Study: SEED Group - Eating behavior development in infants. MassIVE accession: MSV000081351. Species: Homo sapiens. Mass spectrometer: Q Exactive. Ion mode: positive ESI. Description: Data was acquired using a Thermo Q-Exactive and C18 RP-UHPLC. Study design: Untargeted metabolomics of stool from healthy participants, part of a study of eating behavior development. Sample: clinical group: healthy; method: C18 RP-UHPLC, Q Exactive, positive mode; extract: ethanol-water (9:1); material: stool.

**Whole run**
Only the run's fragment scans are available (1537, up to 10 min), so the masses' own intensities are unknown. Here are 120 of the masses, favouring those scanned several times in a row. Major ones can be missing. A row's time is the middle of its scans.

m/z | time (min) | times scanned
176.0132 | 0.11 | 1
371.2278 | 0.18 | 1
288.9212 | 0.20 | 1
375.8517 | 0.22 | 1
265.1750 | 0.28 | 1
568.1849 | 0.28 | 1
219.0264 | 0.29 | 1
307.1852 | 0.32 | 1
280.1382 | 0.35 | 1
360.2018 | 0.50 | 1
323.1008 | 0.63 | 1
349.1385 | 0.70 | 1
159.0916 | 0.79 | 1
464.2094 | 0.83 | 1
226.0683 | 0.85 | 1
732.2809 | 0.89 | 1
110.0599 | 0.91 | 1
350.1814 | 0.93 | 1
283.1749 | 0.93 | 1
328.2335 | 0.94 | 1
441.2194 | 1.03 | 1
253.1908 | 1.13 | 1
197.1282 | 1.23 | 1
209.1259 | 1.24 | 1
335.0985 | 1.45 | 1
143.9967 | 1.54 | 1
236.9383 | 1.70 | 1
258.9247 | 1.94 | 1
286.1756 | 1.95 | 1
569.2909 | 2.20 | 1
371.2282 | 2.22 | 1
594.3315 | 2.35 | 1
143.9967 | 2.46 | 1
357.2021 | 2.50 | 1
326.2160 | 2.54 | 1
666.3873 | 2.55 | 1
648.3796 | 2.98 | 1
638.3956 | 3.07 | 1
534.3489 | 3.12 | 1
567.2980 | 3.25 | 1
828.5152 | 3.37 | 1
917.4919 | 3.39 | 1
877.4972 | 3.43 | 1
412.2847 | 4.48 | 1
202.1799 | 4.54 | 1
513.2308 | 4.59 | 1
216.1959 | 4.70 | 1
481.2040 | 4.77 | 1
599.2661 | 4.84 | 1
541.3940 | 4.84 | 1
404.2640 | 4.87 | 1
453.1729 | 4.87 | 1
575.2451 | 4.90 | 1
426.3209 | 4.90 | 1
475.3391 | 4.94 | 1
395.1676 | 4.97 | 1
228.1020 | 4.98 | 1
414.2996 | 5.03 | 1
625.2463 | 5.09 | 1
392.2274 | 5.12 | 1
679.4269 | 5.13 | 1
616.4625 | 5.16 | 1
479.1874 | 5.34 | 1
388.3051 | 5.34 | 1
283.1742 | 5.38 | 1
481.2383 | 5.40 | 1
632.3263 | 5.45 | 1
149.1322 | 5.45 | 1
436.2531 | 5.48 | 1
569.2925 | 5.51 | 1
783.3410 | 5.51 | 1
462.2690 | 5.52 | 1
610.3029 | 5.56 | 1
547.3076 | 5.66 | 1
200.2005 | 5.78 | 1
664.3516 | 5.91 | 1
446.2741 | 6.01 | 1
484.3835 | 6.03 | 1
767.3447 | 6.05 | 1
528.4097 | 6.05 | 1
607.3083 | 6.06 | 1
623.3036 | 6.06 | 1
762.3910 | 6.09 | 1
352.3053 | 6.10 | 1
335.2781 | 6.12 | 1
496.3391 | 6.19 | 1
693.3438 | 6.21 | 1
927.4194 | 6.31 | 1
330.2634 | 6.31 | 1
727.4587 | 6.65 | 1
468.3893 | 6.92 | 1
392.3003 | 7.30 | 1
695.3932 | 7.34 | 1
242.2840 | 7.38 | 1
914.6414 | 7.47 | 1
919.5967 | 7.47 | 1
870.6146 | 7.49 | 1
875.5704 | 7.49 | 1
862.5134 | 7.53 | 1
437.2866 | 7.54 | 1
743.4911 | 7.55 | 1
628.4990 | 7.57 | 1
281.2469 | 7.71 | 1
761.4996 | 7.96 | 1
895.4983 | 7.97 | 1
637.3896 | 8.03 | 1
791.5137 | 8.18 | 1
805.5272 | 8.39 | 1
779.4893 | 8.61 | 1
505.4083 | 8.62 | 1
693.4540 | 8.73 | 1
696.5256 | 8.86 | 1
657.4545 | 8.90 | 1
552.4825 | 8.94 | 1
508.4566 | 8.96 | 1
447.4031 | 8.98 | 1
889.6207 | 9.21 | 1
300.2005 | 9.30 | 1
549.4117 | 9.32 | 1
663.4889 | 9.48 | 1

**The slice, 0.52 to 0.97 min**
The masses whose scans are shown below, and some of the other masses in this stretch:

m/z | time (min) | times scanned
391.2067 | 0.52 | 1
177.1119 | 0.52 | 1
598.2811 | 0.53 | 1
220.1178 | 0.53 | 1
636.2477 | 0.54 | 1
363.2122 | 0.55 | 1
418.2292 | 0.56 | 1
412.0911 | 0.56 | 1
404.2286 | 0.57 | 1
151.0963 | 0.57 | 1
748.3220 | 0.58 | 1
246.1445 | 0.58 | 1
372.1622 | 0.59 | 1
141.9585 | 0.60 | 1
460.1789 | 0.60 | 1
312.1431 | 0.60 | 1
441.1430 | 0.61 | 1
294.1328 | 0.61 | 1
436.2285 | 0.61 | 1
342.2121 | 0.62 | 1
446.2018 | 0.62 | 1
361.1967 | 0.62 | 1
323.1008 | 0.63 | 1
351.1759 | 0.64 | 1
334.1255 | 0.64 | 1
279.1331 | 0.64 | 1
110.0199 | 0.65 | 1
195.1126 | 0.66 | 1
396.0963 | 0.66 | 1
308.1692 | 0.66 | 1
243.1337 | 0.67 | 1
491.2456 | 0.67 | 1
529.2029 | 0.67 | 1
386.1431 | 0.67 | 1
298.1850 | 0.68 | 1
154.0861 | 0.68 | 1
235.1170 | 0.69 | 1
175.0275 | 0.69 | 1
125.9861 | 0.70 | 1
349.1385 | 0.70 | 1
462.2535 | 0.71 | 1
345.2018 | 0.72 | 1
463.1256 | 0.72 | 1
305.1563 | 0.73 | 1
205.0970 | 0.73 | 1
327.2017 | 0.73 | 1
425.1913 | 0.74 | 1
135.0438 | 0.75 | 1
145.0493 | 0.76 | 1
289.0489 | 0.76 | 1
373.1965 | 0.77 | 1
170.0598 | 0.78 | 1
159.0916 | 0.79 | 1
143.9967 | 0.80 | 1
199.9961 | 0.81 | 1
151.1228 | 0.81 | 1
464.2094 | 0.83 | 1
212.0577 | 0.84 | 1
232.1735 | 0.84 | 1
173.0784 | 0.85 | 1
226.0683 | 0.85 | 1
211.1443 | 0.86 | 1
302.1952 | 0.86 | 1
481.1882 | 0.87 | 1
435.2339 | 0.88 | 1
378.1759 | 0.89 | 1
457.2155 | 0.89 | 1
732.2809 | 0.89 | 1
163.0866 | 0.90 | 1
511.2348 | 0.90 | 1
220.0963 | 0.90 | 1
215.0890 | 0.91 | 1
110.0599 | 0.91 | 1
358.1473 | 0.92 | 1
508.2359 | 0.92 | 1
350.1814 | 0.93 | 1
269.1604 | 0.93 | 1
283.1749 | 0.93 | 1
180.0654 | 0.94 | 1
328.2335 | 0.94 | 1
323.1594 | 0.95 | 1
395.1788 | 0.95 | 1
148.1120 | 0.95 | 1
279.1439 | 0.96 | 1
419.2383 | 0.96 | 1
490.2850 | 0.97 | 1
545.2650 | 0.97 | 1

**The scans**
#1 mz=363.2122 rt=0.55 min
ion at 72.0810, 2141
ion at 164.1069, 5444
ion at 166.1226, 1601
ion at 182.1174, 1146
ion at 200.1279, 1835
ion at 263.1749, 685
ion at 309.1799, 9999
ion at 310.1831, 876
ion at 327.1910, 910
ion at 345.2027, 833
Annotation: C16H31N2O7+; most likely C16H30N2O7 as [M+H]+. No structure assigned.
Structure candidates for C16H30N2O7 [M+H]+, most likely first: CC(C)C(NC(=O)C(NCC1(O)OCCC(O)C1O)C(C)C)C(=O)O (in silico) 0.11; CC(C)C(NC(=O)C(NCC(=O)C(O)C(O)C(C)O)C(C)C)C(=O)O (in silico) 0.03; not listed 0.86
Peaks: m/z 72.0810 C4H10N+; m/z 164.1069 C10H14NO+; m/z 166.1226 C10H16NO+ (C6H15NO6 lost); m/z 182.1174 C10H16NO2+ (C6H15NO5 lost); m/z 200.1279 C10H18NO3+ (C6H13NO4 lost); m/z 263.1749 C15H23N2O2+; m/z 309.1799 C16H25N2O4+ (3 H2O lost); m/z 327.1910 C16H27N2O5+ (2 H2O lost); m/z 345.2027 C16H29N2O6+ (H2O lost)

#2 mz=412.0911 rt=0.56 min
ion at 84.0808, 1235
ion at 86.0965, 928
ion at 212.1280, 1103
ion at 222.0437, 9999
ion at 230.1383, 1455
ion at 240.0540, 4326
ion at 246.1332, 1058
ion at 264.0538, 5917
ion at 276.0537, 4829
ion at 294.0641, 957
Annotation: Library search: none. Candidate ion formulas, none certain: C14H22NO11S+ 0.72. If C14H22NO11S+: assigned product ions: 294.0641 C10H16NO7S+, 276.0537 C10H14NO6S+, 264.0538 C9H14NO6S+, 246.1332 C11H20NO5+, 240.0540 C7H14NO6S+, 230.1383 C11H20NO4+, 222.0437 C7H12NO5S+, 212.1280 C11H18NO3+, 86.0965 C5H12N+, 84.0808 C5H10N+.

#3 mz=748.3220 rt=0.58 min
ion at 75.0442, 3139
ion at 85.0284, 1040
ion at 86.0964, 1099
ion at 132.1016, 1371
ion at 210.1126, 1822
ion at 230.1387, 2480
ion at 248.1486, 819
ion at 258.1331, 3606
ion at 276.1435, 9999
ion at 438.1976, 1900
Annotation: C30H54NO20+; most likely C30H53NO20 as [M+H]+. No structure assigned.
Peaks: m/z 75.0442 C3H7O2+; m/z 85.0284 C4H5O2+; m/z 86.0964 C5H12N+; m/z 132.1016 C6H14NO2+; m/z 210.1126 C11H16NO3+; m/z 230.1387 C11H20NO4+; m/z 248.1486 C11H22NO5+; m/z 258.1331 C12H20NO5+; m/z 276.1435 C12H22NO6+; m/z 438.1976 C18H32NO11+

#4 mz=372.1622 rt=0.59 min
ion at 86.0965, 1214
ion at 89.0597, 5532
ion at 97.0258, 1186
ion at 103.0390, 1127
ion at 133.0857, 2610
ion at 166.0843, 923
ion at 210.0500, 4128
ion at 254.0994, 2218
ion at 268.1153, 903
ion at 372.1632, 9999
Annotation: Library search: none. Candidate ion formulas, none certain: C15H27NNaO8+ 0.10. Fragments with one fitting formula: 103.0390 C4H7O3+, 89.0597 C4H9O2+, 86.0965 C5H12N+. Commonly read as 89.0597 (polyethylene glycol unit), 86.0965 (leucine or isoleucine immonium), though other structures fit.

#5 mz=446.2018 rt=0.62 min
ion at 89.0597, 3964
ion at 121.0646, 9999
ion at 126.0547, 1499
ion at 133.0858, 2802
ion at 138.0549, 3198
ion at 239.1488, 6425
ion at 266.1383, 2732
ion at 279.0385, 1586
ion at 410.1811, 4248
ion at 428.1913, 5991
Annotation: Ion formula C20H32NO10+; adduct and structure open.
Peaks: m/z 89.0597 C4H9O2+; m/z 121.0646 C8H9O+; m/z 126.0547 C6H8NO2+; m/z 138.0549 C7H8NO2+; m/z 239.1488 C10H23O6+; m/z 266.1383 C14H20NO4+ (C6H12O6 lost); m/z 410.1811 C20H28NO8+ (2 H2O lost); m/z 428.1913 C20H30NO9+ (H2O lost)

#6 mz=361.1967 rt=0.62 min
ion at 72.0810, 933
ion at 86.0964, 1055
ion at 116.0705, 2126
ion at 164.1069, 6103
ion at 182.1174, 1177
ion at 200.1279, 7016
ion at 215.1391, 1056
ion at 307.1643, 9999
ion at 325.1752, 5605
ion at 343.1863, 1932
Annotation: Tentative composition C16H29N2O7+.
Peaks: m/z 72.0810 C4H10N+; m/z 86.0964 C5H12N+; m/z 116.0705 C5H10NO2+; m/z 164.1069 C10H14NO+ (C6H15NO6 lost); m/z 182.1174 C10H16NO2+ (C6H13NO5 lost); m/z 200.1279 C10H18NO3+ (C6H11NO4 lost); m/z 215.1391 C10H19N2O3+ (C6H10O4 lost); m/z 307.1643 C16H23N2O4+ (3 H2O lost); m/z 325.1752 C16H25N2O5+ (2 H2O lost); m/z 343.1863 C16H27N2O6+ (H2O lost)

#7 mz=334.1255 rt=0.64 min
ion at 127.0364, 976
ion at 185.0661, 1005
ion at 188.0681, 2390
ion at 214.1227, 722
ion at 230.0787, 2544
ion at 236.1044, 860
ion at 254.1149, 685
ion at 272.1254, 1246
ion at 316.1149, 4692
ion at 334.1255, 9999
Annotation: C15H21NNaO6+; most likely C15H21NO6 as [M+Na]+. No structure assigned.
Peaks: m/z 127.0364 C4H8NaO3+; m/z 188.0681 C9H11NNaO2+ (C6H10O4 lost); m/z 214.1227 C14H16NO+; m/z 230.0787 C11H13NNaO3+ (C4H8O3 lost); m/z 254.1149 C14H17NNaO2+ (CH4O4 lost); m/z 272.1254 C14H19NNaO3+ (CH2O3 lost); m/z 316.1149 C15H19NNaO5+ (H2O lost); m/z 334.1255 precursor

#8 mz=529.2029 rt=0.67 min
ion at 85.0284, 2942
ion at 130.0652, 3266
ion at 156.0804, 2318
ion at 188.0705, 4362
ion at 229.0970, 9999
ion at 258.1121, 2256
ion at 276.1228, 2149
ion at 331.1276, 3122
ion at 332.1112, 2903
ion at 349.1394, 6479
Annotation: C23H33N2O12+; most likely C23H32N2O12 as [M+H]+. No structure assigned.
Peaks: m/z 85.0284 C4H5O2+; m/z 130.0652 C9H8N+; m/z 156.0804 C11H10N+; m/z 188.0705 C11H10NO2+; m/z 229.0970 C13H13N2O2+; m/z 258.1121 C15H16NO3+; m/z 276.1228 C15H18NO4+; m/z 331.1276 C17H19N2O5+ (C6H14O7 lost); m/z 332.1112 C17H18NO6+ (C6H15NO6 lost); m/z 349.1394 C17H21N2O6+ (C6H12O6 lost)

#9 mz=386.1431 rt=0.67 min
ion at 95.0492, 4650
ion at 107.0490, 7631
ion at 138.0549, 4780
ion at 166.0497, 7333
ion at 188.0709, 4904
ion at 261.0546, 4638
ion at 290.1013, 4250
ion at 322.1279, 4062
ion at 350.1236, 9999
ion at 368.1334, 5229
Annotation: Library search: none. Candidate ion formulas, none certain: C17H24NO9+ 0.89. The first would be C17H23NO9 as [M+H]+. If C17H24NO9+: fragment formulas: 368.1334 C17H22NO8+, 350.1236 C17H20NO7+, 322.1279 C16H20NO6+, 290.1013 C15H16NO5+, 188.0709 C11H10NO2+, 166.0497 C8H8NO3+, 138.0549 C7H8NO2+, 107.0490 C7H7O+, 95.0492 C6H7O+. Neutral losses: H2O to 368.1334, CH2O2 + H2O to 322.1279.

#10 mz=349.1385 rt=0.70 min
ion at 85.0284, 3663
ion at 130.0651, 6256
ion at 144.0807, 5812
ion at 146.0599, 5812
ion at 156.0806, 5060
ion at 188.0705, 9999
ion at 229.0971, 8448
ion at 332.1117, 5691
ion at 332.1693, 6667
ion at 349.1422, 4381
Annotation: Ion formula C17H21N2O6+; adduct and structure open.
Peaks: m/z 85.0284 C4H5O2+; m/z 130.0651 C9H8N+; m/z 144.0807 C10H10N+; m/z 146.0599 C9H8NO+; m/z 156.0806 C11H10N+ (C6H11NO6 lost); m/z 188.0705 C11H10NO2+ (C6H11NO4 lost); m/z 229.0971 C13H13N2O2+ (C4H8O4 lost); m/z 332.1117 C17H18NO6+ (NH3 lost); m/z 349.1422 precursor

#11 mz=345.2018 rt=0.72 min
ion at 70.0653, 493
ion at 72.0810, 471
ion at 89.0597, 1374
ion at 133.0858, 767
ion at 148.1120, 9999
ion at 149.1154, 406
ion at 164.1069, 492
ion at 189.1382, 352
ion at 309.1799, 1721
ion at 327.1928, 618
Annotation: Tentative composition C16H29N2O6+.
Peaks: m/z 70.0653 C4H8N+; m/z 72.0810 C4H10N+; m/z 89.0597 C4H9O2+; m/z 148.1120 C10H14N+ (C6H15NO6 lost); m/z 164.1069 C10H14NO+ (C6H15NO5 lost); m/z 309.1799 C16H25N2O4+ (2 H2O lost); m/z 327.1928 C16H27N2O5+ (H2O lost)

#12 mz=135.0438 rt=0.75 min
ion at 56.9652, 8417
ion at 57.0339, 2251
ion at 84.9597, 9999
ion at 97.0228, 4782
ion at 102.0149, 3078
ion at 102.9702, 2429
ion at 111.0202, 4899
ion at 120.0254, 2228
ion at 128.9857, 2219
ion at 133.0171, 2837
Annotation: Tentative composition C8H7O2+. This scan alone may not settle the call. Some main peaks are unassigned, so the spectrum may be mixed.

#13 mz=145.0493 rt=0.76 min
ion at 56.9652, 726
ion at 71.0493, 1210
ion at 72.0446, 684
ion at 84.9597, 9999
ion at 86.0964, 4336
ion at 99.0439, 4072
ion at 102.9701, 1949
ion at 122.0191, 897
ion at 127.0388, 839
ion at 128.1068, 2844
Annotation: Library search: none. Formula: undetermined. Neutral losses: CH2O2 to 99.0439, C2H2O3 to 71.0493. Fragments with one fitting formula: 127.0388 C6H7O3+, 99.0439 C5H7O2+, 72.0446 C3H6NO+, 71.0493 C4H7O+.

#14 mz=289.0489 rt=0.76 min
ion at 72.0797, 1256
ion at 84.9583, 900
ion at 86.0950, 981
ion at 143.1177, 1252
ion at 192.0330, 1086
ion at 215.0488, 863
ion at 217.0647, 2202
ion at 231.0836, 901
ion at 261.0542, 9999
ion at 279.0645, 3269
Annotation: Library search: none. Formula: undetermined. Neutral losses: CO to 261.0542.

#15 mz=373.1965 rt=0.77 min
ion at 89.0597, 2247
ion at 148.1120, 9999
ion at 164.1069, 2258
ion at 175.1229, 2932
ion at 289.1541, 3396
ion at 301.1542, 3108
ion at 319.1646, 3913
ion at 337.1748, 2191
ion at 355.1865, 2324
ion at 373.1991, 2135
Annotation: Tentative composition C17H29N2O7+. This scan alone may not settle the call.
Peaks: m/z 89.0597 C4H9O2+; m/z 148.1120 C10H14N+; m/z 164.1069 C10H14NO+; m/z 175.1229 C11H15N2+ (C6H14O7 lost); m/z 289.1541 C16H21N2O3+; m/z 301.1542 C17H21N2O3+; m/z 319.1646 C17H23N2O4+ (3 H2O lost); m/z 337.1748 C17H25N2O5+ (2 H2O lost); m/z 355.1865 C17H27N2O6+ (H2O lost); m/z 373.1991 precursor

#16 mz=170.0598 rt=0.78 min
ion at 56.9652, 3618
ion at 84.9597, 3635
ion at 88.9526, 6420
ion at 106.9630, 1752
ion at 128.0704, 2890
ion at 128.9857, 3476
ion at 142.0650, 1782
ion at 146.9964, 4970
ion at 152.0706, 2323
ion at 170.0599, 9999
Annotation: Tentative composition C11H8NO+. This scan alone may not settle the call. Some main peaks are unassigned, so the spectrum may be mixed.

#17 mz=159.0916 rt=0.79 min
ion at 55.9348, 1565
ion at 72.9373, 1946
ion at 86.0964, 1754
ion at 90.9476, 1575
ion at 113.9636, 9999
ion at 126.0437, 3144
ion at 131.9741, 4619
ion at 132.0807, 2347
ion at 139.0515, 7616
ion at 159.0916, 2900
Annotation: Ion formula C10H11N2+; adduct and structure open. This scan alone may not settle the call. Some main peaks are unassigned, so the spectrum may be mixed.

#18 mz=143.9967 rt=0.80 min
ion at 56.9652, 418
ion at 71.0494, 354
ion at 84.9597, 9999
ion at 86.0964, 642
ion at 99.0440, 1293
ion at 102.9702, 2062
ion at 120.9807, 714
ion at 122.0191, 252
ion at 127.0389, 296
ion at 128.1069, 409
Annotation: Reads as inorganic or metal-containing ion. This scan alone may not settle the call.

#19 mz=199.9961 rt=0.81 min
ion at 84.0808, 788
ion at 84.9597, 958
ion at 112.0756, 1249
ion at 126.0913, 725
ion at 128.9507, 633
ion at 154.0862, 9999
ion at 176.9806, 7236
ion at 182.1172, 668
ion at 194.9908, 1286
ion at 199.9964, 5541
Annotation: Likely iron adduct ion: FeC2H9N4O2Na+.

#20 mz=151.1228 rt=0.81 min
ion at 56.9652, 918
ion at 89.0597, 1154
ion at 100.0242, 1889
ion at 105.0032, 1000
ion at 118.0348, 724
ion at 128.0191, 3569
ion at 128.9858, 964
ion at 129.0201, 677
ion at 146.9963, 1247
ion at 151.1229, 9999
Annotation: Tentative composition C9H15N2+. The call may need more than this one scan.

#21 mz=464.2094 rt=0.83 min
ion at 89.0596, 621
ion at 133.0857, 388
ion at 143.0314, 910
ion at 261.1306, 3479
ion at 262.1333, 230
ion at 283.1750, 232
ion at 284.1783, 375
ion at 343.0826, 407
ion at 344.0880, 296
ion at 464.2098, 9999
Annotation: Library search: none. Formula: undetermined. Neutral losses: C8H13NO5 to 261.1306. Fragments with one fitting formula: 89.0596 C4H9O2+. Commonly read as 89.0596 (polyethylene glycol unit), though other structures fit.

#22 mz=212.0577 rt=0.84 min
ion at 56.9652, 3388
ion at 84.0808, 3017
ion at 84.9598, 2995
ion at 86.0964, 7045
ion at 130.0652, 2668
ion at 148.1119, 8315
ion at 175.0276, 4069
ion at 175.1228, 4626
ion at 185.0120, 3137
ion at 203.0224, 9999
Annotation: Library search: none. Formula: undetermined. Fragments with one fitting formula: 130.0652 C9H8N+, 86.0964 C5H12N+, 84.0808 C5H10N+. Commonly read as 130.0652 (indole methylene), 86.0964 (leucine or isoleucine immonium), 84.0808 (lysine or pipecolate immonium), though other structures fit.

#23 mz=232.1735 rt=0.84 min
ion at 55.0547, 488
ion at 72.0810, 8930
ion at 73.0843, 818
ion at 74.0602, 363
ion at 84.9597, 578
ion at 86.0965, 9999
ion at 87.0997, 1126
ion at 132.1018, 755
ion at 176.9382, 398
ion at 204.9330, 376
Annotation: [M+H]+ of C11H22N2O3; a weak lead is ValylIsoleucine, CCC(C)C(NC(=O)C(N)C(C)C)C(=O)O or something close to it. The selected precursor is its M+1 isotope peak.

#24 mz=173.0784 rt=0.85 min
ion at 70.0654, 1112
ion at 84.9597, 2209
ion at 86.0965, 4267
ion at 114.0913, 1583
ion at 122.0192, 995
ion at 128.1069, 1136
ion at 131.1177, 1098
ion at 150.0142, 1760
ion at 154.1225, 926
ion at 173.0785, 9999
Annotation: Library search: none. Formula: undetermined. Fragments with one fitting formula: 70.0654 C4H8N+. Commonly read as 70.0654 (proline immonium), though other structures fit.

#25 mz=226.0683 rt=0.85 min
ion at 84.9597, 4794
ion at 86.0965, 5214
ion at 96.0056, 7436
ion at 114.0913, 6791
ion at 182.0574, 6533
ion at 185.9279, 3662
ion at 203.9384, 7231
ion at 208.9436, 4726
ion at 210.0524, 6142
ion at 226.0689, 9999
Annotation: Ion formula C8H13NNaO5+; adduct and structure open. This ion alone may not settle the call. Some main peaks are unassigned, so the spectrum may be mixed.

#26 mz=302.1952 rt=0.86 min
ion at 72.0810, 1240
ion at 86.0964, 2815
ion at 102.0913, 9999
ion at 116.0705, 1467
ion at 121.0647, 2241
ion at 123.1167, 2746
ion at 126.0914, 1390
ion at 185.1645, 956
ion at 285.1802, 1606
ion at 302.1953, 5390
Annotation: Tentative composition C15H28NO5+.
Structure candidates for C15H27NO5 [M+H]+, most likely first: CC1(C)CC(OC(=O)CCC(=O)O)CC(C)(C)N1CCO 0.21; not listed 0.79
Peaks: m/z 72.0810 C4H10N+; m/z 86.0964 C5H12N+; m/z 102.0913 C5H12NO+; m/z 116.0705 C5H10NO2+ (C10H18O3 lost); m/z 121.0647 C8H9O+; m/z 123.1167 C9H15+ (C6H13NO5 lost); m/z 126.0914 C7H12NO+ (C8H16O4 lost); m/z 302.1953 precursor

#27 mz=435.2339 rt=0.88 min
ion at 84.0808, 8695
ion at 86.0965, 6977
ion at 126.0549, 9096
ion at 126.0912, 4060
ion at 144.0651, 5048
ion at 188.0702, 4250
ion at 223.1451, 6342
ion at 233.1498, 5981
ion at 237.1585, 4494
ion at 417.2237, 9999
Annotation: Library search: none. Candidate ion formulas, none certain: C19H35N2O9+ 0.51. The first would be C19H34N2O9 as [M+H]+. If C19H35N2O9+: assigned product ions: 417.2237 C19H33N2O8+, 233.1498 C10H21N2O4+, 223.1451 C12H19N2O2+, 188.0702 C11H10NO2+, 144.0651 C6H10NO3+, 126.0912 C7H12NO+, 126.0549 C6H8NO2+, 86.0965 C5H12N+, 84.0808 C5H10N+. Neutral losses: H2O to 417.2237.

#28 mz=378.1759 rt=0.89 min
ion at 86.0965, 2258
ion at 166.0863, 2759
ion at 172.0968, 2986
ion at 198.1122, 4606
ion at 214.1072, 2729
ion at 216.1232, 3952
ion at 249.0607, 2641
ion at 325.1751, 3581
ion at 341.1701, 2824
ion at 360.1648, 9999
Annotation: Tentative composition C16H28NO9+.
Peaks: m/z 86.0965 C5H12N+; m/z 166.0863 C9H12NO2+; m/z 172.0968 C8H14NO3+; m/z 198.1122 C10H16NO3+ (C6H12O6 lost); m/z 214.1072 C10H16NO4+ (C6H12O5 lost); m/z 216.1232 C10H18NO4+ (C6H10O5 lost); m/z 249.0607 C9H13O8+ (C7H15NO lost); m/z 360.1648 C16H26NO8+ (H2O lost)

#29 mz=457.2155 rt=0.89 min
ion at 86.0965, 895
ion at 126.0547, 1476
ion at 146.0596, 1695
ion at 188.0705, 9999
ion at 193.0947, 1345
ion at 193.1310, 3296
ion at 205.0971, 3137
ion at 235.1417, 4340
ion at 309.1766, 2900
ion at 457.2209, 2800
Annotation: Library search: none. Formula: undetermined. Fragments with one fitting formula: 126.0547 C6H8NO2+, 86.0965 C5H12N+.

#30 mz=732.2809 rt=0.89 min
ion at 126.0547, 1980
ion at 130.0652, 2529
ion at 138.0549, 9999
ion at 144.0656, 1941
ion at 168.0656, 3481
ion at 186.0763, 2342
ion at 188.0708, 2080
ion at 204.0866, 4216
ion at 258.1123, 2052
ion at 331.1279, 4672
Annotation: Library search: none. Candidate ion formulas, none certain: C31H46N3O17+ 0.09. Fragments with one fitting formula: 168.0656 C8H10NO3+, 144.0656 C6H10NO3+, 138.0549 C7H8NO2+, 130.0652 C9H8N+. Commonly read as 130.0652 (indole methylene), though other structures fit.

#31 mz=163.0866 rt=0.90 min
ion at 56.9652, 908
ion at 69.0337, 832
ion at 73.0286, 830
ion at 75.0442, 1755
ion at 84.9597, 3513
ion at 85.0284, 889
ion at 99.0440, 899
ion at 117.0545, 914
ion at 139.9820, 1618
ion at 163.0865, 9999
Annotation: Ion formula C9H11N2O+; adduct and structure open. This scan alone may not settle the call.

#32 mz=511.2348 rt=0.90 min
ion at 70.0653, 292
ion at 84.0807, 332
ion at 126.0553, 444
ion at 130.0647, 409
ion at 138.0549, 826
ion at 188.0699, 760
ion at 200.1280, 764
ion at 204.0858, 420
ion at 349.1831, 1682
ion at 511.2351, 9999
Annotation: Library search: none. Formula: undetermined. Neutral losses: C6H10O5 to 349.1831. Fragments with one fitting formula: 138.0549 C7H8NO2+, 130.0647 C9H8N+, 126.0553 C6H8NO2+, 84.0807 C5H10N+, 70.0653 C4H8N+. Commonly read as 130.0647 (indole methylene), 84.0807 (lysine or pipecolate immonium), 70.0653 (proline immonium), though other structures fit.

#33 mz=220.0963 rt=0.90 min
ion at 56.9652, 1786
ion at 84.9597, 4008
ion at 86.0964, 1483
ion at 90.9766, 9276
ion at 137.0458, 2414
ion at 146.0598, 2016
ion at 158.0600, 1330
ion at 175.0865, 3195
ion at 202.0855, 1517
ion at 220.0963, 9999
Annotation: Tentative composition C12H14NO3+. This scan alone may not settle the call.

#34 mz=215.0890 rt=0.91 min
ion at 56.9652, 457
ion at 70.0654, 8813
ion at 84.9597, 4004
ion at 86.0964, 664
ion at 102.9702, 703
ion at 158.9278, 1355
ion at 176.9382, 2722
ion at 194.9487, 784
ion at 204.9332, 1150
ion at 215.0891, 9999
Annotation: Reads as inorganic or metal-containing ion. This scan alone may not settle the call.

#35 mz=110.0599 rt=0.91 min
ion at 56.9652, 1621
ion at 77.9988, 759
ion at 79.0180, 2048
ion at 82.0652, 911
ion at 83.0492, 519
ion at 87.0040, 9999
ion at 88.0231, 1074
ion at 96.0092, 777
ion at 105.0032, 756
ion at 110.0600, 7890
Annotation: Tentative composition C6H8NO+. This scan alone may not settle the call. Some main peaks are unassigned, so the spectrum may be mixed.

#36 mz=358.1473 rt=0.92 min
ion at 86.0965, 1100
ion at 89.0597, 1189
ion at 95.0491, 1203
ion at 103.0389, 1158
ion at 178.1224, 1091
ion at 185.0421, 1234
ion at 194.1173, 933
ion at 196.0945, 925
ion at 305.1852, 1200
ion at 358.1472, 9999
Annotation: C14H25NNaO8+; most likely C14H25NO8 as [M+Na]+. No structure assigned. Likely class: Carboxylic acids and derivatives. This ion alone may not settle the call.
Peaks: m/z 86.0965 C5H12N+; m/z 89.0597 C4H9O2+; m/z 95.0491 C6H7O+; m/z 103.0389 C4H7O3+; m/z 178.1224 C11H16NO+; m/z 185.0421 C6H10NaO5+ (C8H15NO3 lost); m/z 194.1173 C11H16NO2+; m/z 196.0945 C8H15NNaO3+ (C6H10O5 lost); m/z 358.1472 precursor

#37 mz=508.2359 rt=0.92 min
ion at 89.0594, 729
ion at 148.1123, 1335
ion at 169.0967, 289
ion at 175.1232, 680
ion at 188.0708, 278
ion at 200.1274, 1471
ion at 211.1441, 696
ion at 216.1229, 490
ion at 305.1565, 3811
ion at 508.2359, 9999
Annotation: Tentative composition C20H39NNaO12+. This scan alone may not settle the call.
Structure candidates for C20H39NO12 [M+Na]+, most likely first: CC(=O)NC1C(OCCOCCOCCOCCOCCOCCO)OC(CO)C(O)C1O (in silico) 0.15; not listed 0.85
Peaks: m/z 89.0594 C4H9O2+; m/z 148.1123 C10H14N+; m/z 188.0708 C11H10NO2+; m/z 200.1274 C10H18NO3+; m/z 216.1229 C10H18NO4+; m/z 305.1565 C12H26NaO7+; m/z 508.2359 precursor

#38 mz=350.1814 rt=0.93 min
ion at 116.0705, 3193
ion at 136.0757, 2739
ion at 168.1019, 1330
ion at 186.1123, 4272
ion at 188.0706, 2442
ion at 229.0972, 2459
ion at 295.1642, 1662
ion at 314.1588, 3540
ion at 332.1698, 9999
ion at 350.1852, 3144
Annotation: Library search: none. Candidate ion formulas, none certain: C15H28NO8+ 0.70. The first would be C15H27NO8 as [M+H]+. If C15H28NO8+: fragment formulas: 332.1698 C15H26NO7+, 314.1588 C15H24NO6+, 188.0706 C11H10NO2+, 186.1123 C9H16NO3+, 168.1019 C9H14NO2+, 136.0757 C8H10NO+, 116.0705 C5H10NO2+.

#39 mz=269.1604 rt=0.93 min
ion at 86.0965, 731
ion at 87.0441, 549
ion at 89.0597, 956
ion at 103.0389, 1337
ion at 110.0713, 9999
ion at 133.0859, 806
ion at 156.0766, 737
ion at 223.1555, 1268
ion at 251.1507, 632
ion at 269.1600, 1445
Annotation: C12H21N4O3+; most likely C12H20N4O3 as [M+H]+. No structure assigned.
Peaks: m/z 86.0965 C5H12N+ (C7H9N3O3 lost); m/z 87.0441 C4H7O2+ (C8H14N4O lost); m/z 103.0389 C4H7O3+ (C8H14N4 lost); m/z 110.0713 C5H8N3+ (C7H13NO3 lost); m/z 156.0766 C6H10N3O2+ (C6H11NO lost); m/z 223.1555 C11H19N4O+ (CH2O2 lost); m/z 251.1507 C12H19N4O2+ (H2O lost); m/z 269.1600 precursor

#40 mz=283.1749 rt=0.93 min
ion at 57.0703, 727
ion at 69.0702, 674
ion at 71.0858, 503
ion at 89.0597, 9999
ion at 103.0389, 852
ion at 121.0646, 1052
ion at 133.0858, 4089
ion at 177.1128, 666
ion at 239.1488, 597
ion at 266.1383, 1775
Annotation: Likely Hexaethylene glycol, OCCOCCOCCOCCOCCOCCO (C12H26O7, [M+H]+).
Structure candidates for C12H26O7 [M+H]+, most likely first: Hexaethylene glycol, OCCOCCOCCOCCOCCOCCO 0.78; not listed 0.22
Peaks: m/z 57.0703 C4H9+; m/z 69.0702 C5H9+; m/z 71.0858 C5H11+; m/z 89.0597 C4H9O2+ (*CCOCCO); m/z 103.0389 C4H7O3+; m/z 121.0646 C8H9O+; m/z 177.1128 C8H17O4+ (*CCOCCOCCOCCO); m/z 239.1488 C10H23O6+ (C2H4O lost)

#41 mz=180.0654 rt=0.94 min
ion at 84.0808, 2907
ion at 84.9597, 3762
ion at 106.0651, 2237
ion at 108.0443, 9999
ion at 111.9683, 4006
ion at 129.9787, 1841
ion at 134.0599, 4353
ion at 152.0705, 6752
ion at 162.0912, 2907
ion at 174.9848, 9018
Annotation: Tentative composition C9H10NO3+.

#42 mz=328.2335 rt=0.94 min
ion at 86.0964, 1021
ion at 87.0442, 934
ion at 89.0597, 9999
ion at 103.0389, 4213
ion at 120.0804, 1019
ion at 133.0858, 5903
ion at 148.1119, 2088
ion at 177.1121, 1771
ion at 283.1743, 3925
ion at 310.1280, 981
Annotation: Tentative composition C14H34NO7+.
Peaks: m/z 87.0442 C4H7O2+; m/z 89.0597 C4H9O2+; m/z 103.0389 C4H7O3+; m/z 177.1121 C8H17O4+; m/z 283.1743 C12H27O7+ (C2H7N lost)

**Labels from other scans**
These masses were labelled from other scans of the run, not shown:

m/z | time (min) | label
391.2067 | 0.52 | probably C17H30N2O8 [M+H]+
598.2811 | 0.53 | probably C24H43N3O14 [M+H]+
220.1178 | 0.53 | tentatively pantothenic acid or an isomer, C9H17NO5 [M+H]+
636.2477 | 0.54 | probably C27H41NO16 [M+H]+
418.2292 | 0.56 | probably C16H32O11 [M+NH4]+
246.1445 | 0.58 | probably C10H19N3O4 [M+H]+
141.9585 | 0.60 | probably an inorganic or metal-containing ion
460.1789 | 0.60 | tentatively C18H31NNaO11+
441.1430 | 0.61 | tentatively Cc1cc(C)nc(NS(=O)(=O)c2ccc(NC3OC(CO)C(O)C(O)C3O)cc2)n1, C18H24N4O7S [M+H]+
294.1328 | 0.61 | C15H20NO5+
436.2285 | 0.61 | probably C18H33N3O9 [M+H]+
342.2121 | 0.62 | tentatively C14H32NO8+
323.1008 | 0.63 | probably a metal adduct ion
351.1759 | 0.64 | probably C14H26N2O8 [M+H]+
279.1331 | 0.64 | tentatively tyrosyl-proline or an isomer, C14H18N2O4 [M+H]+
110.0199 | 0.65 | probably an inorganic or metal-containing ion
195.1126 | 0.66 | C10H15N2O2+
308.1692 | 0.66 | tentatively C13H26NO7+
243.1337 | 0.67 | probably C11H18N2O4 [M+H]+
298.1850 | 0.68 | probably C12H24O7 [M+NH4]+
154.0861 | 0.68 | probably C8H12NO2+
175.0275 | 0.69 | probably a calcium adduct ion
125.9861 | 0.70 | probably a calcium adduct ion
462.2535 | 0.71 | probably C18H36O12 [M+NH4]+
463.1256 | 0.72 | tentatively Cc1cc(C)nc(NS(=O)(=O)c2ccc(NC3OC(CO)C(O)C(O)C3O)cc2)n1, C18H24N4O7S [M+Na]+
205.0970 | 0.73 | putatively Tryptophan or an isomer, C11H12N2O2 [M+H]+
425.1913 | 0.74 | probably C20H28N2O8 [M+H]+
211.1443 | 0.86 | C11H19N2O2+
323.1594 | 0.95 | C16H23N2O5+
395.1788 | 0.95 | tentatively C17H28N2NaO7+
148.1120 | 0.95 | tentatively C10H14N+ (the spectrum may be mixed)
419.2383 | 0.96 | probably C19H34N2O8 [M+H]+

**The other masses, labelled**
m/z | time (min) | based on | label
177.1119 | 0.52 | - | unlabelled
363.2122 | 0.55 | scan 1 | probably C16H30N2O7 [M+H]+
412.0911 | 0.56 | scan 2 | unlabelled
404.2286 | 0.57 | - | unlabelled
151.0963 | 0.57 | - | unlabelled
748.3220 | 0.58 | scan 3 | probably C30H53NO20 [M+H]+
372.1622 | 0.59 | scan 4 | unlabelled
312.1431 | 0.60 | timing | probably [M+H]+ of the molecule that gives 334.1255 (C15H21NO6)
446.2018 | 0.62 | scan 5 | C20H32NO10+
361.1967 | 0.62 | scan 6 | tentatively C16H29N2O7+
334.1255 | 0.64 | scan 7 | probably C15H21NO6 [M+Na]+
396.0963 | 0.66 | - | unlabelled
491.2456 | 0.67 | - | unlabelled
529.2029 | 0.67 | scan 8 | probably C23H32N2O12 [M+H]+
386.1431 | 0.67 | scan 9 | unlabelled
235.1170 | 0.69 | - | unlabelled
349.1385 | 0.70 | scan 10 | C17H21N2O6+
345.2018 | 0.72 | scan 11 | tentatively C16H29N2O6+
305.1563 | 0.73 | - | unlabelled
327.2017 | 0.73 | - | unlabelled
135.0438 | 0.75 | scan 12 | tentatively C8H7O2+ (the spectrum may be mixed)
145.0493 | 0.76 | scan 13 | unlabelled
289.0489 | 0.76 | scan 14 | unlabelled
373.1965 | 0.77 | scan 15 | tentatively C17H29N2O7+
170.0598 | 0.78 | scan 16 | tentatively C11H8NO+ (the spectrum may be mixed)
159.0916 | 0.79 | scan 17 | probably C10H11N2+ (the spectrum may be mixed)
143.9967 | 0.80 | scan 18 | probably an inorganic or metal-containing ion
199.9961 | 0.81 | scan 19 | probably an iron adduct ion
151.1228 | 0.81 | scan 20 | tentatively C9H15N2+
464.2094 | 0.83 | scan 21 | unlabelled
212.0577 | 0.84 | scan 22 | unlabelled
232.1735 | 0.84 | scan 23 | perhaps an isotope peak of C11H23N2O3+
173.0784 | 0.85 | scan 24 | unlabelled
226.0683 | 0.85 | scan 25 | probably C8H13NNaO5+ (the spectrum may be mixed)
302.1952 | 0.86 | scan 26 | tentatively C15H28NO5+
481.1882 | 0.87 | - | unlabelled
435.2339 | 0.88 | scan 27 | unlabelled
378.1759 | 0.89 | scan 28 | tentatively C16H28NO9+
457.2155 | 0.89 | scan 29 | unlabelled
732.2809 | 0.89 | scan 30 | unlabelled
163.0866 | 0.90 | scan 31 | probably C9H11N2O+
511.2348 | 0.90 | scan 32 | unlabelled
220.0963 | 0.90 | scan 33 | tentatively C12H14NO3+
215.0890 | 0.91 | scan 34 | probably an inorganic or metal-containing ion
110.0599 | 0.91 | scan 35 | tentatively C6H8NO+ (the spectrum may be mixed)
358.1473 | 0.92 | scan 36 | probably C14H25NO8 [M+Na]+
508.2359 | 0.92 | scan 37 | tentatively C20H39NNaO12+
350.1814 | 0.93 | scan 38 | unlabelled
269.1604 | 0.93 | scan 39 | probably C12H20N4O3 [M+H]+
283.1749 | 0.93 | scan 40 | likely Hexaethylene glycol, C12H26O7 [M+H]+, usually a lab contaminant
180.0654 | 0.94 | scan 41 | tentatively C9H10NO3+
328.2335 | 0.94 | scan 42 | tentatively C14H34NO7+
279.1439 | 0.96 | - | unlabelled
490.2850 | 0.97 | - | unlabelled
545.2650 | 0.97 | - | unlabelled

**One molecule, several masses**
- At 0.64 min, 2 masses probably come from one molecule, C15H21NO6: 334.1255 [M+Na]+ and 312.1431 [M+H]+.